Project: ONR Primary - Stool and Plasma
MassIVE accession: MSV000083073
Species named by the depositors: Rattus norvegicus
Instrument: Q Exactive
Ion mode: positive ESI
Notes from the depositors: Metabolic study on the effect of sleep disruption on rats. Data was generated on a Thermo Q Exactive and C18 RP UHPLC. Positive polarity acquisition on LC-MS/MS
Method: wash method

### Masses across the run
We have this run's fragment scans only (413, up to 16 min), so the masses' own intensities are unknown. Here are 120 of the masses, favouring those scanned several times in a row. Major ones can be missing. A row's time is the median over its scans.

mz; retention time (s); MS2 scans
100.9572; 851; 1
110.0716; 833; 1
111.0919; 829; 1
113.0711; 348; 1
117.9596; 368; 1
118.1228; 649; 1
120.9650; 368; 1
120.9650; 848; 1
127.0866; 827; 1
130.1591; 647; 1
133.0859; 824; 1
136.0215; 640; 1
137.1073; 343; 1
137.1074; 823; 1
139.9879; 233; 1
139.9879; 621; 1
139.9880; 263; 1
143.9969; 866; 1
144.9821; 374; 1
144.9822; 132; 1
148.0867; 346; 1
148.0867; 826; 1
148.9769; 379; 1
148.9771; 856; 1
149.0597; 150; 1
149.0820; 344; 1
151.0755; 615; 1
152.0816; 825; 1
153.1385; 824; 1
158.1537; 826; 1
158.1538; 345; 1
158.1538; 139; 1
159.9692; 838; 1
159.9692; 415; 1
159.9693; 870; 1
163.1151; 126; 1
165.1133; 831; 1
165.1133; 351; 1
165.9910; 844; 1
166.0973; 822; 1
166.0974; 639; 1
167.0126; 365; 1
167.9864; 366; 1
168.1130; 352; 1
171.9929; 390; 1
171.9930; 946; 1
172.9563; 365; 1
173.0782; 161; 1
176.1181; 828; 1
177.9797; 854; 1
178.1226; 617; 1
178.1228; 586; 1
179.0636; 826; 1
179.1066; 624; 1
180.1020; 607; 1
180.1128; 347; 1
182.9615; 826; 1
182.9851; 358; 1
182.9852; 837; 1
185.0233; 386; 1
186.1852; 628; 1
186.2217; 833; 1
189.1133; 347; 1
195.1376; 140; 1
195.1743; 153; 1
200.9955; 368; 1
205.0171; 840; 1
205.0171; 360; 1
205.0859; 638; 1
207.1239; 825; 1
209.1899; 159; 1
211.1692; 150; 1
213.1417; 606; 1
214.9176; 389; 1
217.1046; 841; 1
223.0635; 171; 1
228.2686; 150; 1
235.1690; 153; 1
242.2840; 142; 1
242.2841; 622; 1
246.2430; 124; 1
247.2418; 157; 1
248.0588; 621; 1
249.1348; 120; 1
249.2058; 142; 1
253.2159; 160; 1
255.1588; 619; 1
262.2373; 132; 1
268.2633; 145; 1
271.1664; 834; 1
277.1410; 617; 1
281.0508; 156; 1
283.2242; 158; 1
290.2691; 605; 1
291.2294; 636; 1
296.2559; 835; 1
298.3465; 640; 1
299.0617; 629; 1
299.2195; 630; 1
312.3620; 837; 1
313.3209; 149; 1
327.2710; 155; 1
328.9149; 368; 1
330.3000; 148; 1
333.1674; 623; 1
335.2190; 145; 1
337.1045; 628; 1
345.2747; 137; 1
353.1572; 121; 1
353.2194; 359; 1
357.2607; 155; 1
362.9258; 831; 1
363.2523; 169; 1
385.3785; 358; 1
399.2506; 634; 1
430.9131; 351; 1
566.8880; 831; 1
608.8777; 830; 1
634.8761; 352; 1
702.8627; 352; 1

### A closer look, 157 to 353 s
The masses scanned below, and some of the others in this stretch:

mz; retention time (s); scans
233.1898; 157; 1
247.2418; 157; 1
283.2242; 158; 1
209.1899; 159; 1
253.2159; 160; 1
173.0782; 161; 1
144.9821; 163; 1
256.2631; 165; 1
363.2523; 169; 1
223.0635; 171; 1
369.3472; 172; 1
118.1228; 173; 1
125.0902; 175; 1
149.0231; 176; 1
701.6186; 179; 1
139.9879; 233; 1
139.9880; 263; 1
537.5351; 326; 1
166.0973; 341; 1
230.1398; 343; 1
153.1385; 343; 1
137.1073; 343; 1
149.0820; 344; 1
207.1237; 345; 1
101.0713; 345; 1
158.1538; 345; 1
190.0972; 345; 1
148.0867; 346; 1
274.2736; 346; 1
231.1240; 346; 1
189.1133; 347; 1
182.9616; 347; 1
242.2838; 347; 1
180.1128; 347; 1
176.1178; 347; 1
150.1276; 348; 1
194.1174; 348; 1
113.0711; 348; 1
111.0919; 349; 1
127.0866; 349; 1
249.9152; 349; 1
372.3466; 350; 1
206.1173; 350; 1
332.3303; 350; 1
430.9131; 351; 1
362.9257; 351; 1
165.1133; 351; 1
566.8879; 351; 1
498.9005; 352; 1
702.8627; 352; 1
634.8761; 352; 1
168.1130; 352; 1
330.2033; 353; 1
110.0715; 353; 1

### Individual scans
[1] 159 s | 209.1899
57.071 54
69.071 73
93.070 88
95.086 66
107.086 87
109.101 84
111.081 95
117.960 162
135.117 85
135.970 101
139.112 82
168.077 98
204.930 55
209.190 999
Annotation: Tentative composition C14H25O+. Estimated probability 0.86.
Assigned peaks: 209.190: C14H25O+ precursor | 139.112: C9H15O+ (loss of C5H10) | 135.117: C10H15+ (loss of C4H10O) | 111.081: C7H11O+ (loss of C7H14) | 109.101: C8H13+ (loss of C6H12O) | 107.086: C8H11+ (loss of C6H14O) | 95.086: C7H11+ (loss of C7H14O) | 93.070: C7H9+ (loss of C7H16O) | 69.071: C5H9+ (loss of C9H16O) | 57.071: C4H9+ (loss of C10H16O)

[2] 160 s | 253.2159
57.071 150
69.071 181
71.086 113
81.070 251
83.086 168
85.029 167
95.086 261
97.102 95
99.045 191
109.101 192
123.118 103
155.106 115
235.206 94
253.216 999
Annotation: Ion formula C16H29O2+; adduct and structure open. Estimated probability 1.00.
Assigned peaks: 253.216: C16H29O2+ precursor | 235.206: C16H27O+ (loss of H2O) | 155.106: C9H15O2+ (loss of C7H14) | 123.118: C9H15+ (loss of C7H14O2) | 109.101: C8H13+ (loss of C8H16O2) | 99.045: C5H7O2+ (loss of C11H22) | 97.102: C7H13+ (loss of C9H16O2) | 95.086: C7H11+ (loss of C9H18O2) | 85.029: C4H5O2+ (loss of C12H24) | 83.086: C6H11+ (loss of C10H18O2) | 81.070: C6H9+ (loss of C10H20O2) | 71.086: C5H11+ (loss of C11H18O2) | 69.071: C5H9+ (loss of C11H20O2) | 57.071: C4H9+ (loss of C12H20O2)

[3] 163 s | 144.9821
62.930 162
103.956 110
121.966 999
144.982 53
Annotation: Reads as inorganic or metal-containing ion. Estimated probability 0.80.

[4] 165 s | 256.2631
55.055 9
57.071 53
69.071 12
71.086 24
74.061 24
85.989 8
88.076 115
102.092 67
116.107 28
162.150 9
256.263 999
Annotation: [M+H]+ of C16H33NO; probably Palmitamide, CCCCCCCCCCCCCCCC(N)=O or a near isomer. Estimated probability 0.86. Class: Fatty Acyls.
Assigned peaks: 256.263: C16H34NO+ precursor | 116.107: C6H14NO+ (loss of C10H20) | 102.092: C5H12NO+ (loss of C11H22) | 88.076: C4H10NO+ (loss of C12H24) | 74.061: C3H8NO+ (loss of C13H26) | 71.086: C5H11+ (loss of C11H23NO) | 69.071: C5H9+ (loss of C11H25NO) | 57.071: C4H9+ (loss of C12H25NO) | 55.055: C4H7+

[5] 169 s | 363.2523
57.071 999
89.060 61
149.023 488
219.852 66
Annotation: Likely formula C22H34O4 ([M+H]+, ion C22H35O4+). Estimated probability 0.72. Class: Benzene and substituted derivatives.
Chance of each structure for C22H34O4 [M+H]+: Diisoheptyl phthalate, CC(C)CCCCOC(=O)c1ccccc1C(=O)OCCCCC(C)C (0.13) | Diheptyl phthalate, CCCCCCCOC(=O)c1ccccc1C(=O)OCCCCCCC (0.07) | other (0.80)
Assigned peaks: 149.023: C8H5O3+ | 57.071: C4H9+

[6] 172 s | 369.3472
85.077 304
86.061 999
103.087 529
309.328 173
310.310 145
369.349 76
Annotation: Likely formula C22H44N2O2 ([M+H]+, ion C22H45N2O2+). Estimated probability 0.98.
Chance of each structure for C22H44N2O2 [M+H]+: CCCCCCCCCCCCCCCCCC(=O)NCCNC(C)=O (in silico) (0.17) | other (0.83)
Assigned peaks: 369.349: C22H45N2O2+ precursor | 310.310: C20H40NO+ (loss of C2H5NO) | 309.328: C20H41N2+ (loss of C2H4O2) | 103.087: C4H11N2O+ | 86.061: C4H8NO+ | 85.077: C4H9N2+

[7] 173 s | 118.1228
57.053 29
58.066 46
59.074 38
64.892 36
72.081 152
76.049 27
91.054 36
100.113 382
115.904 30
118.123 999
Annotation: Likely N,N-Diethylethanolamine, CCN(CC)CCO (C6H15NO, [M+H]+). Estimated probability 0.78. Class: Organonitrogen compounds.
Chance of each structure for C6H15NO [M+H]+: N,N-Diethylethanolamine, CCN(CC)CCO (0.78) | other (0.22)
Assigned peaks: 118.123: C6H16NO+ precursor | 100.113: C6H14N+ (loss of H2O) | 72.081: C4H10N+ (loss of C2H6O) | 58.066: C3H8N+ (loss of C3H8O)

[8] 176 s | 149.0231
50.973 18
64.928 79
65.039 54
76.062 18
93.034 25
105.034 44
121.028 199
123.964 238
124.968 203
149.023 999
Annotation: Ion formula C8H5O3+; adduct and structure open.

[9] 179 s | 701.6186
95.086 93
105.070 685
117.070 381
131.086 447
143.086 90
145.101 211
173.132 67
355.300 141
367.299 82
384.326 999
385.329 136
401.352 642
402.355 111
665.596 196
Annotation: Tentative composition C44H81N2O4+. Estimated probability 0.67. Class: Fatty Acyls.
Chance of each structure for C44H80N2O4 [M+H]+: CCCCCCC(O)CCCCCCCCCCC(=O)NCc1cccc(CNC(=O)CCCCCCCCCCC(O)CCCCCC)c1 (0.43) | other (0.57)
Assigned peaks: 401.352: C26H45N2O+ | 384.326: C26H42NO+ | 367.299: C26H39O+ | 355.300: C25H39O+ | 173.132: C13H17+ | 145.101: C11H13+ | 143.086: C11H11+ | 131.086: C10H11+ | 117.070: C9H9+ | 105.070: C8H9+ | 95.086: C7H11+

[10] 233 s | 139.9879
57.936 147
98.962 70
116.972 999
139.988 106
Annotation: Reads as inorganic or metal-containing ion. Estimated probability 0.80.

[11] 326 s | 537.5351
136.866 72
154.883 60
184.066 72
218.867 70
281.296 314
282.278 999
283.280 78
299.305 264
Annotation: Ion formula C34H69N2O2+; adduct and structure open. A better scan would help confirm this.

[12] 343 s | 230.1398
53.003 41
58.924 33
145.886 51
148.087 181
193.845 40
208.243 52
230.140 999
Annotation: Ion formula C12H16N5+; adduct and structure open. A better scan would help confirm this.

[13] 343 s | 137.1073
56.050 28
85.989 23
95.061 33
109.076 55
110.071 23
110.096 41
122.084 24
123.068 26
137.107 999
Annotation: Likely formula C8H12N2 ([M+H]+, ion C8H13N2+). Estimated probability 0.99.
Chance of each structure for C8H12N2 [M+H]+: 2-ethyl-3,5-dimethylpyrazine, CCc1ncc(C)nc1C (0.49) | 3-Ethyl-2,5-dimethylpyrazine, CCc1nc(C)cnc1C (0.16) | 2-Isopropyl-5-methylpyrazine, Cc1cnc(C(C)C)cn1 (0.10) | other (0.25)
Assigned peaks: 137.107: C8H13N2+ precursor | 122.084: C7H10N2+• | 110.096: C7H12N+ (loss of HCN) | 109.076: C6H9N2+ (loss of C2H4) | 95.061: C5H7N2+ (loss of C3H6) | 56.050: C3H6N+ (loss of C5H7N)

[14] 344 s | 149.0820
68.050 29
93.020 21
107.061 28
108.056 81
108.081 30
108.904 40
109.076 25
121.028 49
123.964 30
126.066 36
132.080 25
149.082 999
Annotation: Ion formula C7H9N4+; adduct and structure open.

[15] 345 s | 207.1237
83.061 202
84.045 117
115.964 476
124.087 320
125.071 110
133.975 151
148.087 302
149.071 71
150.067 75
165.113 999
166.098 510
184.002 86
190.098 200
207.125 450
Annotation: Ion formula C10H15N4O+; adduct and structure open. Estimated probability 0.95.
Assigned peaks: 207.125: C10H15N4O+ precursor | 190.098: C10H12N3O+ (loss of NH3) | 166.098: C8H12N3O+ (loss of C2H3N) | 165.113: C8H13N4+ (loss of C2H2O) | 150.067: C7H8N3O+ (loss of C3H7N) | 149.071: C8H9N2O+ (loss of C2H6N2) | 148.087: C8H10N3+ (loss of C2H5NO) | 125.071: C6H9N2O+ (loss of C4H6N2) | 124.087: C6H10N3+ (loss of C4H5NO) | 84.045: C4H6NO+ (loss of C6H9N3) | 83.061: C4H7N2+ (loss of C6H8N2O)

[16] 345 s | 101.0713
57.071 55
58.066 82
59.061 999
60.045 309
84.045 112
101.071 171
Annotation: Tentative composition C4H9N2O+. Estimated probability 0.88.
Assigned peaks: 101.071: C4H9N2O+ precursor | 84.045: C4H6NO+ (loss of NH3) | 60.045: C2H6NO+ (loss of C2H3N) | 59.061: C2H7N2+ (loss of C2H2O) | 58.066: C3H8N+ (loss of HNCO)

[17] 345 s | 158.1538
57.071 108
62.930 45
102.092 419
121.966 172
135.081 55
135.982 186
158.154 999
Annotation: Likely formula C9H19NO ([M+H]+, ion C9H20NO+). Estimated probability 0.82.
Chance of each structure for C9H19NO [M+H]+: N-(2-methylpropyl)pentanamide, CCCCC(=O)NCC(C)C (0.06) | N,N-dibutylformamide, CCCCN(C=O)CCCC (0.05) | other (0.89)
Assigned peaks: 158.154: C9H20NO+ precursor | 102.092: C5H12NO+ (loss of C4H8) | 57.071: C4H9+ (loss of C5H11NO)

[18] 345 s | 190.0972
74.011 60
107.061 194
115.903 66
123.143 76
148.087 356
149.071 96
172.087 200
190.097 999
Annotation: Ion formula C10H12N3O+; adduct and structure open. Estimated probability 0.99.
Assigned peaks: 190.097: C10H12N3O+ precursor | 172.087: C10H10N3+ (loss of H2O) | 149.071: C8H9N2O+ (loss of C2H3N) | 148.087: C8H10N3+ (loss of C2H2O) | 107.061: C6H7N2+ (loss of C4H5NO)

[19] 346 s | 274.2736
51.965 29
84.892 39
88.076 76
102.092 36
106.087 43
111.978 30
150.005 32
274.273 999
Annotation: Ion formula C16H36NO2+; adduct and structure open. Estimated probability 1.00.
Assigned peaks: 274.273: C16H36NO2+ precursor | 106.087: C4H12NO2+ (loss of C12H24) | 102.092: C5H12NO+ (loss of C11H24O) | 88.076: C4H10NO+ (loss of C12H26O)

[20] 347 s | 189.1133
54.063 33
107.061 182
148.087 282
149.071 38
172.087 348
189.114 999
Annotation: Ion formula C10H13N4+; adduct and structure open. Estimated probability 0.99.
Assigned peaks: 189.114: C10H13N4+ precursor | 172.087: C10H10N3+ (loss of NH3) | 148.087: C8H10N3+ (loss of C2H3N) | 107.061: C6H7N2+ (loss of C4H6N2)

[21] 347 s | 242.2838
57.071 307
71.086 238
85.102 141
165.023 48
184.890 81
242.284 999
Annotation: Ion formula C16H36N+; adduct and structure open. Estimated probability 1.00. Class: Organonitrogen compounds.
Assigned peaks: 242.284: C16H36N+ precursor | 85.102: C6H13+ (loss of C10H23N) | 71.086: C5H11+ (loss of C11H25N) | 57.071: C4H9+ (loss of C12H27N)

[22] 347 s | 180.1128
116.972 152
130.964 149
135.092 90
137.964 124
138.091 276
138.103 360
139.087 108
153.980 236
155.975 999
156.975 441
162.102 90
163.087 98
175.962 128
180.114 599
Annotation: Likely formula C9H13N3O ([M+H]+, ion C9H14N3O+).

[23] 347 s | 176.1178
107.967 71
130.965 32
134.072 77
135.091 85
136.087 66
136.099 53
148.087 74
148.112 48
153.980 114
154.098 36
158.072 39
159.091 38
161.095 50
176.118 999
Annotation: Ion formula C10H14N3+; adduct and structure open. Estimated probability 0.99.
Assigned peaks: 176.118: C10H14N3+ precursor | 161.095: C9H11N3+• | 159.091: C10H11N2+ (loss of NH3) | 148.087: C8H10N3+ (loss of C2H4) | 136.099: C8H12N2+• | 136.087: C7H10N3+ (loss of C3H4) | 135.091: C8H11N2+ (loss of C2H3N) | 134.072: C7H8N3+ (loss of C3H6)

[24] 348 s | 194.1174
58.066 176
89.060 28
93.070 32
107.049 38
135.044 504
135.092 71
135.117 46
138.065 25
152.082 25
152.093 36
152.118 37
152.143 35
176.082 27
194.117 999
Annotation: Ion formula C11H16NO2+; adduct and structure open. Estimated probability 1.00.
Chance of each structure for C11H16NO2 [M]+: (4-carboxyphenyl)methyl-trimethylazanium, C[N+](C)(C)Cc1ccc(C(=O)O)cc1 (0.21) | other (0.79)
Assigned peaks: 194.117: C11H16NO2+ precursor | 135.117: C10H15+ (loss of CHNO2) | 135.044: C8H7O2+ (loss of C3H9N) | 107.049: C7H7O+ (loss of C4H9NO) | 93.070: C7H9+ (loss of C4H7NO2) | 58.066: C3H8N+ (loss of C8H8O2)

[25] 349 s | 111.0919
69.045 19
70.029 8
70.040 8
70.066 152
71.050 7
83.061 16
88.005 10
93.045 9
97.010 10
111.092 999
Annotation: Ion formula C6H11N2+; adduct and structure open. Estimated probability 0.99.
Assigned peaks: 111.092: C6H11N2+ precursor | 83.061: C4H7N2+ (loss of C2H4) | 70.066: C4H8N+ (loss of C2H3N) | 69.045: C3H5N2+ (loss of C3H6)

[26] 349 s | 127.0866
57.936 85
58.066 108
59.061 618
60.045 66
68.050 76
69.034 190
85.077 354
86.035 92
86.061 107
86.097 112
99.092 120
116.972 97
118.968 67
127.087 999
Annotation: Ion formula C6H11N2O+; adduct and structure open. Estimated probability 1.00.
Assigned peaks: 127.087: C6H11N2O+ precursor | 99.092: C5H11N2+ (loss of CO) | 86.061: C4H8NO+ (loss of C2H3N) | 85.077: C4H9N2+ (loss of C2H2O) | 69.034: C4H5O+ (loss of C2H6N2) | 68.050: C4H6N+ (loss of C2H5NO) | 60.045: C2H6NO+ (loss of C4H5N) | 59.061: C2H7N2+ (loss of C4H4O) | 58.066: C3H8N+ (loss of C3H3NO)

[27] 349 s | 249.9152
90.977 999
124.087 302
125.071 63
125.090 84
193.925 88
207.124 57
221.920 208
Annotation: Reads as inorganic or metal-containing ion. A better scan would help confirm this. Estimated probability 0.78.

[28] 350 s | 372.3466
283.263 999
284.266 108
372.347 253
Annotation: Tentatively 2-hexadecanoyloxyethyl-(2-hydroxyethyl)-dimethylazanium, CCCCCCCCCCCCCCCC(=O)OCC[N+](C)(C)CCO or a related isomer (C22H46NO3, [M]+). Estimated probability 0.52.
Chance of each structure for C22H46NO3 [M]+: 2-hexadecanoyloxyethyl-(2-hydroxyethyl)-dimethylazanium, CCCCCCCCCCCCCCCC(=O)OCC[N+](C)(C)CCO (0.47) | other (0.53)
Assigned peaks: 372.347: C22H46NO3+ precursor | 283.263: C18H35O2+ (loss of C4H11NO)

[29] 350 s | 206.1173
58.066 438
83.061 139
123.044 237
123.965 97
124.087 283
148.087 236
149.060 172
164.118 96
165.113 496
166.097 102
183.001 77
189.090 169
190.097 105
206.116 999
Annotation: Losses from the precursor: NH3 to 189.090. Small ions: 166.097 C8H12N3O+, 164.118 C9H14N3+, 123.044 C7H7O2+, 83.061 C4H7N2+, 58.066 C3H8N+.

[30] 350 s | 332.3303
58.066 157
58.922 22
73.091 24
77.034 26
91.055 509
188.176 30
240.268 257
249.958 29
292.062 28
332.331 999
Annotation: [M]+ of C23H42N: Benzyl-dimethyl-tetradecylammonium, CCCCCCCCCCCCCC[N+](C)(C)Cc1ccccc1, or an isomer much like it. Estimated probability 0.94. Class: Benzene and substituted derivatives.
Chance of each structure for C23H42N [M]+: Benzyl-dimethyl-tetradecylammonium, CCCCCCCCCCCCCC[N+](C)(C)Cc1ccccc1 (0.47) | other (0.53)
Assigned peaks: 332.331: C23H42N+ precursor | 240.268: C16H34N+ (loss of C7H8) | 91.055: C7H7+ | 58.066: C3H8N+

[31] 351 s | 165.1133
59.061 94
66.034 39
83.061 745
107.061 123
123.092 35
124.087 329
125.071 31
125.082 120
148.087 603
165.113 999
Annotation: Ion formula C8H13N4+; adduct and structure open. Estimated probability 1.00.
Assigned peaks: 165.113: C8H13N4+ precursor | 148.087: C8H10N3+ (loss of NH3) | 125.082: C5H9N4+ (loss of C3H4) | 124.087: C6H10N3+ (loss of C2H3N) | 123.092: C7H11N2+ (loss of CH2N2) | 107.061: C6H7N2+ (loss of C2H6N2) | 83.061: C4H7N2+ (loss of C4H6N2) | 66.034: C4H4N+ (loss of C4H9N3) | 59.061: C2H7N2+ (loss of C6H6N2)

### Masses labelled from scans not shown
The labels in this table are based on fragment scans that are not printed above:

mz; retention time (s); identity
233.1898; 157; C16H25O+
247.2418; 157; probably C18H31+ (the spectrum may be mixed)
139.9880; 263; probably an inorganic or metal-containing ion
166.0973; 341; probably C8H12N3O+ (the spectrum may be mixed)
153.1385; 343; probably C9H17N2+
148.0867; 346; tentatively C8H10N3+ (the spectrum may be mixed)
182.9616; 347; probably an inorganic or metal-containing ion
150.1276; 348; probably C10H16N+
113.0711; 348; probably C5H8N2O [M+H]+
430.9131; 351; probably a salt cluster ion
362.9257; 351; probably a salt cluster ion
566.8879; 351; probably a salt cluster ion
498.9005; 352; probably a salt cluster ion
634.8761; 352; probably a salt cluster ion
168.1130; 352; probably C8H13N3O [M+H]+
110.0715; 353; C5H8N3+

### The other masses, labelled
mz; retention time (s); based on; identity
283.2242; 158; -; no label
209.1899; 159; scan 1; tentatively C14H25O+
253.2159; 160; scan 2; C16H29O2+
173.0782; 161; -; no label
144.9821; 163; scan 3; probably an inorganic or metal-containing ion
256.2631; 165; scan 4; likely Palmitamide or an isomer, C16H33NO [M+H]+, usually a lab contaminant
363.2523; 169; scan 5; probably C22H34O4 [M+H]+
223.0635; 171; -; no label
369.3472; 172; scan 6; probably C22H44N2O2 [M+H]+
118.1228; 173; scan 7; likely N,N-Diethylethanolamine, C6H15NO [M+H]+, usually a lab contaminant
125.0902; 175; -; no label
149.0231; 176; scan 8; probably C8H5O3+
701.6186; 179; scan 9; tentatively C44H81N2O4+
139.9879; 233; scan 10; probably an inorganic or metal-containing ion
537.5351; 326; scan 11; probably C34H69N2O2+
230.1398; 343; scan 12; probably C12H16N5+
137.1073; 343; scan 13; probably C8H12N2 [M+H]+
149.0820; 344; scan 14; probably C7H9N4+
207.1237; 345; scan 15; C10H15N4O+
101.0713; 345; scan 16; tentatively C4H9N2O+
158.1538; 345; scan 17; probably C9H19NO [M+H]+
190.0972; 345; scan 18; C10H12N3O+
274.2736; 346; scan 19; C16H36NO2+
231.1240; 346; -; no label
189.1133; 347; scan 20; C10H13N4+
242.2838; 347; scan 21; C16H36N+
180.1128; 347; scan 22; probably C9H13N3O [M+H]+
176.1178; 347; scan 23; C10H14N3+
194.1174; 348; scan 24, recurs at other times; C11H16NO2+ (perhaps background, or a peak's tail)
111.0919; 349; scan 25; C6H11N2+
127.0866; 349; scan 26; C6H11N2O+
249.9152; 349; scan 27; probably an inorganic or metal-containing ion
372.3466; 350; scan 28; tentatively 2-hexadecanoyloxyethyl-(2-hydroxyethyl)-dimethylazanium or an isomer, C22H46NO3 [M]+
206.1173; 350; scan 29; no label
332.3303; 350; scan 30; Benzyl-dimethyl-tetradecylammonium or an isomer, C23H42N [M]+, usually a lab contaminant
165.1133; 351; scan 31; C8H13N4+
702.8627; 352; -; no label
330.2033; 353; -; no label